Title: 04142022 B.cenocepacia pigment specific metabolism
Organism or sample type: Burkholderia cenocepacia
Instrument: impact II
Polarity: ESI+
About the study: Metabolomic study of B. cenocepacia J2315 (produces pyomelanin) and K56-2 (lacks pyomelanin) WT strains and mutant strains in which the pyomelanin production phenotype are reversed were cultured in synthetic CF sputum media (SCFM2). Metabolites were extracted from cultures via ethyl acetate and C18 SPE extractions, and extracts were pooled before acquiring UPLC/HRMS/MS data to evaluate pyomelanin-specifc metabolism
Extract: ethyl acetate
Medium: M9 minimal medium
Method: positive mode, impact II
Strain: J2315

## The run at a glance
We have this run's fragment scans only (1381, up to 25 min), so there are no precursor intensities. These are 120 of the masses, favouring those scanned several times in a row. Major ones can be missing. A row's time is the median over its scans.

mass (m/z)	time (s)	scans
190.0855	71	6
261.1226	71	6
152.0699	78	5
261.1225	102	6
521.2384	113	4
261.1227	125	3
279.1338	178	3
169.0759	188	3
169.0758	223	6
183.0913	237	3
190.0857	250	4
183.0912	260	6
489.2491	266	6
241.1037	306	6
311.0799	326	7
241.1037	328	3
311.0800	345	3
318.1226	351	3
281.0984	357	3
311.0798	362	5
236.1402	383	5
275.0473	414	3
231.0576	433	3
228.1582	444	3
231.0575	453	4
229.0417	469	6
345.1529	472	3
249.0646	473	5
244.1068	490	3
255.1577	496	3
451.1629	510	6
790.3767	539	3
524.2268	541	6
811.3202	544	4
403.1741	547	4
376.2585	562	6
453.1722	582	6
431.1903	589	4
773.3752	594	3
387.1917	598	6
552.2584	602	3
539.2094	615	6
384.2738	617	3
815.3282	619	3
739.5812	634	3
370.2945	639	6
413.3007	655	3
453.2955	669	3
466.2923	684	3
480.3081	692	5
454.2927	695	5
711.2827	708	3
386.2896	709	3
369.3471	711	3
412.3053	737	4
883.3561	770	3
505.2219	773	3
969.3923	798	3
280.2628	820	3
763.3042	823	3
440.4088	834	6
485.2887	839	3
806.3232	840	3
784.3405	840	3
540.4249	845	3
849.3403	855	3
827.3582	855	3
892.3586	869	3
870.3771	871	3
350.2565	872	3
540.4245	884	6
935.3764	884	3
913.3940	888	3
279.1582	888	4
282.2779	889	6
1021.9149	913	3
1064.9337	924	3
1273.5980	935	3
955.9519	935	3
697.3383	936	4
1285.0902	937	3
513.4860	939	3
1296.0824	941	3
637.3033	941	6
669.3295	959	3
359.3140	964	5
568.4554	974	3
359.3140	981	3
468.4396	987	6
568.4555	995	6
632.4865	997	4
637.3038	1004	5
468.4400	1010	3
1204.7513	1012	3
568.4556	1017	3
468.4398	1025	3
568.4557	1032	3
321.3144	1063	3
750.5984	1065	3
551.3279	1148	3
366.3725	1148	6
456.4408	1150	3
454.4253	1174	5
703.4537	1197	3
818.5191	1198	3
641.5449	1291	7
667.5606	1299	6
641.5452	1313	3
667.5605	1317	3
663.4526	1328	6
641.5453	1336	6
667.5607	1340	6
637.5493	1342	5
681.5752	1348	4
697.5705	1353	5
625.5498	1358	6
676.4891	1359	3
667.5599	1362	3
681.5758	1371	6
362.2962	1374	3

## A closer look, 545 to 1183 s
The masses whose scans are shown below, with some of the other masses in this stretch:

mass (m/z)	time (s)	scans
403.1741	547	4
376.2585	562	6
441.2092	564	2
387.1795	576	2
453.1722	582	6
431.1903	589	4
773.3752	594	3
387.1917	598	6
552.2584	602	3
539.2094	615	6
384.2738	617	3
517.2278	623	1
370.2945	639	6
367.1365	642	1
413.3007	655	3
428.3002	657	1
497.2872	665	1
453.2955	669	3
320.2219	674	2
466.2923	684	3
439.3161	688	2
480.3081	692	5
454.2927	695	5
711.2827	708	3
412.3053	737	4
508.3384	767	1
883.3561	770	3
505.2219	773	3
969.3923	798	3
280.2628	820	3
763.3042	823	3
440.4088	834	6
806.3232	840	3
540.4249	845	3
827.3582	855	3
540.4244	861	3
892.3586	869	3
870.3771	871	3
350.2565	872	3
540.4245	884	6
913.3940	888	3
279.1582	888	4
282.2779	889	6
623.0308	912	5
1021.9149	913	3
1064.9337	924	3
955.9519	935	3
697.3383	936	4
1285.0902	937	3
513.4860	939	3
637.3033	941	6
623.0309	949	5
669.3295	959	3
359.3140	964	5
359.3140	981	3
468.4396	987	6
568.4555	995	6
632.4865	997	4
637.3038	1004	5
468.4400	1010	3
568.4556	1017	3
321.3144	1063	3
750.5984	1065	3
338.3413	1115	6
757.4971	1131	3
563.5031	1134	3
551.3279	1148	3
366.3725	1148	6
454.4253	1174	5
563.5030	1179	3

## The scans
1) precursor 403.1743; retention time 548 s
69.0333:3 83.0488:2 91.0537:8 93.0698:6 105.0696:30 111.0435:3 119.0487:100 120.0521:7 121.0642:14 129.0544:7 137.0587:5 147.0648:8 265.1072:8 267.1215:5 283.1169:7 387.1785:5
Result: Ion C22H27O7+, likely [M+H]+ of C22H26O7; structure open. Class: Benzene and substituted derivatives.
Assigned peaks:
  283.1169 = C14H19O6+
  267.1215 = C14H19O5+
  265.1072 = C14H17O5+
  147.0648 = C6H11O4+
  137.0587 = C8H9O2+
  129.0544 = C6H9O3+
  121.0642 = C8H9O+
  119.0487 = C8H7O+
  105.0696 = C8H9+
  93.0698 = C7H9+
  91.0537 = C7H7+
Ranked candidates for C22H26O7 [M+H]+:
  Cc1ccc(C2OC3COC(c4ccc(CO)cc4)OC3C(C(O)CO)O2)cc1 (in silico), p=0.06
  Cc1ccc(C2OCC3OC(c4ccc(CO)cc4)OC(C(O)CO)C3O2)cc1 (in silico), p=0.04
  Cc1ccc(C(=O)OCC(O)C(O)C(O)C2COC(c3ccc(C)cc3)O2)cc1 (in silico), p=0.04
  not listed, p=0.86

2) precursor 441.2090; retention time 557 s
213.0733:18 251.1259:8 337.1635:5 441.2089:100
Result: Ion C20H34NaO9+, likely [M+Na]+ of C20H34O9; structure open.
Assigned peaks:
  441.2089 = precursor
  213.0733 = C8H14NaO5+

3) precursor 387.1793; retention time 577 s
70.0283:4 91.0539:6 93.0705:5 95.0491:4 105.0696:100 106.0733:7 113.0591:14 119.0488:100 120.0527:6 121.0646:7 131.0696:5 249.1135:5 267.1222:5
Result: Ion C22H27O6+, likely [M+H]+ of C22H26O6; structure open. Class: Benzene and substituted derivatives.
Assigned peaks:
  267.1222 = C14H19O5+
  249.1135 = C14H17O4+
  131.0696 = C6H11O3+
  121.0646 = C8H9O+
  119.0488 = C8H7O+
  113.0591 = C6H9O2+
  105.0696 = C8H9+
  95.0491 = C6H7O+
  93.0705 = C7H9+
  91.0539 = C7H7+

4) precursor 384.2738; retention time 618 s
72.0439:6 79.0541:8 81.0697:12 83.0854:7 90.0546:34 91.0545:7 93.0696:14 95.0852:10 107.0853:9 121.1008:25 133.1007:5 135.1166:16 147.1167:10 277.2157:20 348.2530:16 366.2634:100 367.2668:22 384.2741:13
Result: Ion C21H38NO5+, likely [M+H]+ of C21H37NO5; structure open.
Assigned peaks:
  384.2741 = precursor
  366.2634 = C21H36NO4+
  348.2530 = C21H34NO3+
  277.2157 = C18H29O2+
  147.1167 = C11H15+
  135.1166 = C10H15+
  133.1007 = C10H13+
  121.1008 = C9H13+
  107.0853 = C8H11+
  95.0852 = C7H11+
  93.0696 = C7H9+
  91.0545 = C7H7+
  90.0546 = C3H8NO2+
  83.0854 = C6H11+
  81.0697 = C6H9+
  79.0541 = C6H7+
  72.0439 = C3H6NO+

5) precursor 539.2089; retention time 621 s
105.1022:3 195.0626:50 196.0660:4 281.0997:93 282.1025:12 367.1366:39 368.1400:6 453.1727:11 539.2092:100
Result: Ion formula C24H36NaO12+; adduct and structure open.
Assigned peaks:
  539.2092 = precursor
  195.0626 = C8H12NaO4+

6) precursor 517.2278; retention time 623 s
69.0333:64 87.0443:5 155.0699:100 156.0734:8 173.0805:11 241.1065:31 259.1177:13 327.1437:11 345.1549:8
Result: Ion formula C24H37O12+; adduct and structure open.
Assigned peaks:
  345.1549 = C16H25O8+
  327.1437 = C16H23O7+
  259.1177 = C12H19O6+
  241.1065 = C12H17O5+
  173.0805 = C8H13O4+
  155.0699 = C8H11O3+
  87.0443 = C4H7O2+
  69.0333 = C4H5O+

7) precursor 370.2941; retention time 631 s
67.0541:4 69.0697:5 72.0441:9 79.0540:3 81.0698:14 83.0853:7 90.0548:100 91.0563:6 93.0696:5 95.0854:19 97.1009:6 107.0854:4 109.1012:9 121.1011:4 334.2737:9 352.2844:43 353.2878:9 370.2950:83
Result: Ion formula C21H40NO4+; adduct and structure open.
Assigned peaks:
  370.2950 = precursor
  352.2844 = C21H38NO3+
  334.2737 = C21H36NO2+
  109.1012 = C8H13+
  97.1009 = C7H13+
  95.0854 = C7H11+
  93.0696 = C7H9+
  90.0548 = C3H8NO2+
  83.0853 = C6H11+
  81.0698 = C6H9+
  72.0441 = C3H6NO+
  69.0697 = C5H9+
  67.0541 = C5H7+

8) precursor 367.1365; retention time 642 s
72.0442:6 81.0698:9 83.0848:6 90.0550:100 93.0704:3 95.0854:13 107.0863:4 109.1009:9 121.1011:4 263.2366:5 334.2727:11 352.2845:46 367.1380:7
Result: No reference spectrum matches. Formula: undetermined. Fragments with one fitting formula: 109.1009 C8H13+, 95.0854 C7H11+, 90.0550 C3H8NO2+, 83.0848 C6H11+, 81.0698 C6H9+, 72.0442 C3H6NO+.

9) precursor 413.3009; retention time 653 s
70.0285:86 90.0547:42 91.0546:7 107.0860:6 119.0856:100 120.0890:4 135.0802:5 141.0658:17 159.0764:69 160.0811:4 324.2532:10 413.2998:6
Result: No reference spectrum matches. Candidate ion formulas, none certain: C22H41N2O5+ 0.42. Fragments with one fitting formula: 119.0856 C9H11+, 107.0860 C8H11+, 91.0546 C7H7+, 90.0547 C3H8NO2+, 70.0285 C3H4NO+.

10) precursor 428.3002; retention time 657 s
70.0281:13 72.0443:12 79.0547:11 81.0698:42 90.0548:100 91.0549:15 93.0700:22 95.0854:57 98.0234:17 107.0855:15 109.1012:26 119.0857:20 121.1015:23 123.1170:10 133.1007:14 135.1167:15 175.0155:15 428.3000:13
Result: Best ion formula, uncertain: C23H42NO6+.
Assigned peaks:
  428.3000 = precursor
  135.1167 = C10H15+
  133.1007 = C10H13+
  123.1170 = C9H15+
  121.1015 = C9H13+
  119.0857 = C9H11+
  109.1012 = C8H13+
  107.0855 = C8H11+
  98.0234 = C4H4NO2+
  95.0854 = C7H11+
  93.0700 = C7H9+
  91.0549 = C7H7+
  90.0548 = C3H8NO2+
  81.0698 = C6H9+
  79.0547 = C6H7+
  72.0443 = C3H6NO+
  70.0281 = C3H4NO+

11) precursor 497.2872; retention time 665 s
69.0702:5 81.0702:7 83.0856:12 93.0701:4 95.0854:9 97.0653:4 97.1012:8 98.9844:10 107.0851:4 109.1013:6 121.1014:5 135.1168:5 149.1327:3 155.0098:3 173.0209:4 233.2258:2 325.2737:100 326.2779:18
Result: Ion C23H46O9P+, likely [M+H]+ of C23H45O9P; structure open.
Assigned peaks:
  325.2737 = C20H37O3+
  135.1168 = C10H15+
  121.1014 = C9H13+
  109.1013 = C8H13+
  98.9844 = H4O4P+
  97.1012 = C7H13+
  97.0653 = C6H9O+
  95.0854 = C7H11+
  83.0856 = C6H11+
  81.0702 = C6H9+
  69.0702 = C5H9+

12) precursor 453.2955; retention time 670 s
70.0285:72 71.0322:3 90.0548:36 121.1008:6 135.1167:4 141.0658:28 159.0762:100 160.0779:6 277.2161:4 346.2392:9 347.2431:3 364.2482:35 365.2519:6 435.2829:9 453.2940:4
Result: Ion formula C24H41N2O6+; adduct and structure open.
Assigned peaks:
  453.2940 = precursor
  435.2829 = C24H39N2O5+
  364.2482 = C21H34NO4+
  346.2392 = C21H32NO3+
  277.2161 = C18H29O2+
  159.0762 = C6H11N2O3+
  141.0658 = C6H9N2O2+
  135.1167 = C10H15+
  121.1008 = C9H13+
  90.0548 = C3H8NO2+
  70.0285 = C3H4NO+

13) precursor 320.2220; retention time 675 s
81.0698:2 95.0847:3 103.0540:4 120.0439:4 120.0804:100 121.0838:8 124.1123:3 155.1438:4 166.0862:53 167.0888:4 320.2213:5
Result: Neutral formula C19H29NO3 ([M+H]+); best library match Phe-C10:0, SMILES O=C(O)C(Cc1ccccc1)NC(=O)CCCCCCCCC.
Assigned peaks:
  320.2213 = precursor
  166.0862 = C9H12NO2+
  155.1438 = C10H19O+
  120.0804 = C8H10N+ phenylalanine immonium
  103.0540 = C8H7+
  95.0847 = C7H11+
  81.0698 = C6H9+

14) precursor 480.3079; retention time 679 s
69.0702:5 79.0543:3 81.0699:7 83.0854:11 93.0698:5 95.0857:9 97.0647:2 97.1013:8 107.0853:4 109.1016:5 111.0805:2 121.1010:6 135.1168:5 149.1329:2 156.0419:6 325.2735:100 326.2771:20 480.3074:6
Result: Ion formula C23H47NO7P+; adduct and structure open.
Assigned peaks:
  480.3074 = precursor
  325.2735 = C20H37O3+
  156.0419 = C3H11NO4P+
  135.1168 = C10H15+
  121.1010 = C9H13+
  109.1016 = C8H13+
  97.1013 = C7H13+
  95.0857 = C7H11+
  93.0698 = C7H9+
  83.0854 = C6H11+
  81.0699 = C6H9+
  69.0702 = C5H9+

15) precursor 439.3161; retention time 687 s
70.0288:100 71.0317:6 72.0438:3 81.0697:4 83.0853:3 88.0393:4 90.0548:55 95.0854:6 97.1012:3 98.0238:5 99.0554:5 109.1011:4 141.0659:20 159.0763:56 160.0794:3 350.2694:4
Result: Best ion formula, uncertain: C24H43N2O5+.
Assigned peaks:
  159.0763 = C6H11N2O3+
  141.0659 = C6H9N2O2+
  99.0554 = C4H7N2O+
  98.0238 = C4H4NO2+
  95.0854 = C7H11+
  90.0548 = C3H8NO2+
  88.0393 = C3H6NO2+
  81.0697 = C6H9+
  70.0288 = C3H4NO+

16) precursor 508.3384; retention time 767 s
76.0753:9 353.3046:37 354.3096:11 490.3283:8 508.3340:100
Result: Ion C25H51NO7P+, likely [M+H]+ of C25H50NO7P; structure open.
Assigned peaks:
  508.3340 = precursor
  490.3283 = C25H49NO6P+
  353.3046 = C22H41O3+
  76.0753 = C3H10NO+
Ranked candidates for C25H50NO7P [M+H]+:
  CCCCCCCCCC=CCCCCCCCC(=O)OCC(O)COP(=O)(O)OCCNC (in silico), p=0.15
  CCCCCCC1CC1CCCCCCCCCC(=O)OCC(O)COP(=O)(O)OCCNC (in silico), p=0.04
  not listed, p=0.81

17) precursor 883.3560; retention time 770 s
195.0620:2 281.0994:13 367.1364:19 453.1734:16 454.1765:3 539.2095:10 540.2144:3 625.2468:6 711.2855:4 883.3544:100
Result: Best ion formula, uncertain: C40H60NaO20+.
Assigned peaks:
  883.3544 = precursor
  195.0620 = C8H12NaO4+

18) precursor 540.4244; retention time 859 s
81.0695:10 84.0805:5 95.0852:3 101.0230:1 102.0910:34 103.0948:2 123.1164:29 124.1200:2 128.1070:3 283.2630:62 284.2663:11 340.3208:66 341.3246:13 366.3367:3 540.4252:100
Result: Ion C31H58NO6+, likely [M+H]+ of C31H57NO6; structure open.
Assigned peaks:
  540.4252 = precursor
  366.3367 = C23H44NO2+
  340.3208 = C21H42NO2+
  283.2630 = C18H35O2+
  128.1070 = C7H14NO+
  123.1164 = C9H15+
  102.0910 = C5H12NO+
  84.0805 = C5H10N+
  81.0695 = C6H9+
Ranked candidates for C31H57NO6 [M+H]+:
  CCCCCCCCCCCCCCCC(=O)OCCN1C(C)(C)CC(OC(=O)CCC(=O)O)CC1(C)C (in silico), p=0.23
  not listed, p=0.77

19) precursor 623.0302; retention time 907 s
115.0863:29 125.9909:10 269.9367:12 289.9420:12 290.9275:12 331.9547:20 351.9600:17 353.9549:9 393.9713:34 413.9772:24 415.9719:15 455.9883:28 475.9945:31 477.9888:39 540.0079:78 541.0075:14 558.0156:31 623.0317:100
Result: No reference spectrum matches. Formula: undetermined. Fragments with one fitting formula: 115.0863 C5H11N2O+.

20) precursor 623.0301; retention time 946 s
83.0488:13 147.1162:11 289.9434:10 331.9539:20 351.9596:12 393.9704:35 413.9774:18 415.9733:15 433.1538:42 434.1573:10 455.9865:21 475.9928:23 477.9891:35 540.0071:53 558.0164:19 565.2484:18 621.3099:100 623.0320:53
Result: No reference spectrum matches. Formula: undetermined. Fragments with one fitting formula: 147.1162 C11H15+.

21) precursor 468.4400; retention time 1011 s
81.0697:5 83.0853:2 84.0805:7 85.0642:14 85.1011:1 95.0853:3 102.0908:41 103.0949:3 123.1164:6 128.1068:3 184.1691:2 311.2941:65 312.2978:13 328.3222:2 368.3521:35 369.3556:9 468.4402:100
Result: Tentatively CCCCCCCCCCCCCCCCCC(=O)OCCN1C(C)(C)CC(O)CC1(C)C or a related isomer (C29H57NO3, [M+H]+). Class: Fatty Acyls.
Assigned peaks:
  468.4402 = precursor
  368.3521 = C23H46NO2+
  311.2941 = C20H39O2+
  128.1068 = C7H14NO+
  123.1164 = C9H15+
  102.0908 = C5H12NO+
  95.0853 = C7H11+
  85.0642 = C5H9O+
  84.0805 = C5H10N+
  81.0697 = C6H9+

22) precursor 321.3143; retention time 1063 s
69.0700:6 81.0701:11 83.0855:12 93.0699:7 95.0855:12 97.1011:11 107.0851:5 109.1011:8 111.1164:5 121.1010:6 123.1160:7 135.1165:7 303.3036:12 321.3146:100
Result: Ion formula C22H41O+; adduct and structure open. A better scan would help confirm this.
Assigned peaks:
  321.3146 = precursor
  303.3036 = C22H39+
  135.1165 = C10H15+
  123.1160 = C9H15+
  121.1010 = C9H13+
  111.1164 = C8H15+
  109.1011 = C8H13+
  107.0851 = C8H11+
  97.1011 = C7H13+
  95.0855 = C7H11+
  93.0699 = C7H9+
  83.0855 = C6H11+
  81.0701 = C6H9+
  69.0700 = C5H9+

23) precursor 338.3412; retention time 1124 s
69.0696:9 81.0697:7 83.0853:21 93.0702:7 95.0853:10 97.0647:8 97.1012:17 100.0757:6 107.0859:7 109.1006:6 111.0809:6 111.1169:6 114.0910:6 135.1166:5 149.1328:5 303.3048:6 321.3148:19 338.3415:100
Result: Ion C22H44NO+, likely [M+H]+ of C22H43NO; structure open.
Assigned peaks:
  338.3415 = precursor
  321.3148 = C22H41O+
  303.3048 = C22H39+
  149.1328 = C11H17+
  135.1166 = C10H15+
  114.0910 = C6H12NO+
  111.1169 = C8H15+
  111.0809 = C7H11O+
  109.1006 = C8H13+
  107.0859 = C8H11+
  100.0757 = C5H10NO+
  97.1012 = C7H13+
  97.0647 = C6H9O+
  95.0853 = C7H11+
  93.0702 = C7H9+
  83.0853 = C6H11+
  81.0697 = C6H9+
  69.0696 = C5H9+

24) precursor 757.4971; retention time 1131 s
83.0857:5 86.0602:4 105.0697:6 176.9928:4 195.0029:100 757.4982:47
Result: Best ion formula, uncertain: C39H75NaO10P+.
Assigned peaks:
  757.4982 = precursor
  195.0029 = C3H9NaO6P+
  176.9928 = C3H7NaO5P+
  105.0697 = C8H9+
  83.0857 = C6H11+

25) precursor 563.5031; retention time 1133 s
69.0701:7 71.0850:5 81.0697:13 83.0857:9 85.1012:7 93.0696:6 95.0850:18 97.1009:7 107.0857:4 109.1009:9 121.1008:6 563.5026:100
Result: Best ion formula, uncertain: C36H67O4+.
Assigned peaks:
  563.5026 = precursor
  121.1008 = C9H13+
  109.1009 = C8H13+
  107.0857 = C8H11+
  97.1009 = C7H13+
  95.0850 = C7H11+
  93.0696 = C7H9+
  85.1012 = C6H13+
  83.0857 = C6H11+
  81.0697 = C6H9+
  71.0850 = C5H11+
  69.0701 = C5H9+

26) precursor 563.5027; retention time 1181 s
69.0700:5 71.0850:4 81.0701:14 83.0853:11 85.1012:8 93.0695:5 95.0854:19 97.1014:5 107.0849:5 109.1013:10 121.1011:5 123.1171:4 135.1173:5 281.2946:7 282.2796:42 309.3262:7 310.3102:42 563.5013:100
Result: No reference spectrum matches. Formula: undetermined. Fragments with one fitting formula: 135.1173 C10H15+, 123.1171 C9H15+, 121.1011 C9H13+, 109.1013 C8H13+, 107.0849 C8H11+, 97.1014 C7H13+, 95.0854 C7H11+, 93.0695 C7H9+, 85.1012 C6H13+, 83.0853 C6H11+, 81.0701 C6H9+, 71.0850 C5H11+, 69.0700 C5H9+.

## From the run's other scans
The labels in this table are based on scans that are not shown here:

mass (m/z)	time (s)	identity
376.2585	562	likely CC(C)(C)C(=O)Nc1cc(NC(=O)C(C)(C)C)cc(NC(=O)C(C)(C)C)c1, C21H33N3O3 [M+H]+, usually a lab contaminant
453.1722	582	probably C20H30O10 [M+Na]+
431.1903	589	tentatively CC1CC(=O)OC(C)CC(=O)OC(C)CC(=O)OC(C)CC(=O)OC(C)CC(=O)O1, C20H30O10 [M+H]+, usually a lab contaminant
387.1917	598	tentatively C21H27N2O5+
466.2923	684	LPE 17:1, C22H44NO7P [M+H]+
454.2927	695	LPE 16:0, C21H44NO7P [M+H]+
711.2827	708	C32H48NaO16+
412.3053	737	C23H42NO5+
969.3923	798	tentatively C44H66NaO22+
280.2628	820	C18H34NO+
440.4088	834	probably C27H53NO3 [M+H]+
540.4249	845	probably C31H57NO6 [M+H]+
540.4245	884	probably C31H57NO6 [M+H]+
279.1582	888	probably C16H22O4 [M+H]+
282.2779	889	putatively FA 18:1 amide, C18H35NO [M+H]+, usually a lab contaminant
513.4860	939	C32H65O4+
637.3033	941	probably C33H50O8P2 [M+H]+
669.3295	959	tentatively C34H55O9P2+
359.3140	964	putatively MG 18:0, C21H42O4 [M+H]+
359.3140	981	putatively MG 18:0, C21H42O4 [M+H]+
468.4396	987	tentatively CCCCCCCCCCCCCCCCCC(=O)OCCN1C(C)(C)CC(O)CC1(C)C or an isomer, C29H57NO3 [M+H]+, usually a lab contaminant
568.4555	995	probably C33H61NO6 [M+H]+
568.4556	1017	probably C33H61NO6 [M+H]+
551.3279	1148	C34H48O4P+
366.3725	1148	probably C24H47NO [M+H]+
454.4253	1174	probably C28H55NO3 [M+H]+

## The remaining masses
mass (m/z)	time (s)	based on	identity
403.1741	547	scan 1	probably C22H26O7 [M+H]+
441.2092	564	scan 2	probably C20H34O9 [M+Na]+
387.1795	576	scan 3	probably C22H26O6 [M+H]+
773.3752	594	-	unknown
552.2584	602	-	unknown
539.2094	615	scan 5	C24H36NaO12+
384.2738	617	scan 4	probably C21H37NO5 [M+H]+
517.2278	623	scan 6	C24H37O12+
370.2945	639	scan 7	C21H40NO4+
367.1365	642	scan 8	unknown
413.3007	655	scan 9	unknown
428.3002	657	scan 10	tentatively C23H42NO6+
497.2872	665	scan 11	probably C23H45O9P [M+H]+
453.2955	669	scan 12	C24H41N2O6+
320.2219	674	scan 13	putatively Phe-C10:0, C19H29NO3 [M+H]+
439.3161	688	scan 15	tentatively C24H43N2O5+
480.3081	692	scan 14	C23H47NO7P+
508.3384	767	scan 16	probably C25H50NO7P [M+H]+
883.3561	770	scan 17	tentatively C40H60NaO20+
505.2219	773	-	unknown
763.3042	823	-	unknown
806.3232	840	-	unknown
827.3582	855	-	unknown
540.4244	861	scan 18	probably C31H57NO6 [M+H]+
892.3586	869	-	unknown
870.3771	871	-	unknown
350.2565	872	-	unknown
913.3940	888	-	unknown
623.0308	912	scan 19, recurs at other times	unknown (perhaps background, or a peak's tail)
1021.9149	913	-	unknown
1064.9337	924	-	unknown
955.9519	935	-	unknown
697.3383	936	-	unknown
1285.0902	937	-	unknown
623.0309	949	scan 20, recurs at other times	unknown (perhaps background, or a peak's tail)
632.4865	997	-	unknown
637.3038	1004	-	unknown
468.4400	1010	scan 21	tentatively CCCCCCCCCCCCCCCCCC(=O)OCCN1C(C)(C)CC(O)CC1(C)C or an isomer, C29H57NO3 [M+H]+, usually a lab contaminant
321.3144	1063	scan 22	probably C22H41O+
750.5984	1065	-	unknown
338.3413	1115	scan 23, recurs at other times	probably C22H43NO [M+H]+ (perhaps background, or a peak's tail)
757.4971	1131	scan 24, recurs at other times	tentatively C39H75NaO10P+ (perhaps background, or a peak's tail)
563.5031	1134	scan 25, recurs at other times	tentatively C36H67O4+ (perhaps background, or a peak's tail)
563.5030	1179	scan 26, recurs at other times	unknown (perhaps background, or a peak's tail)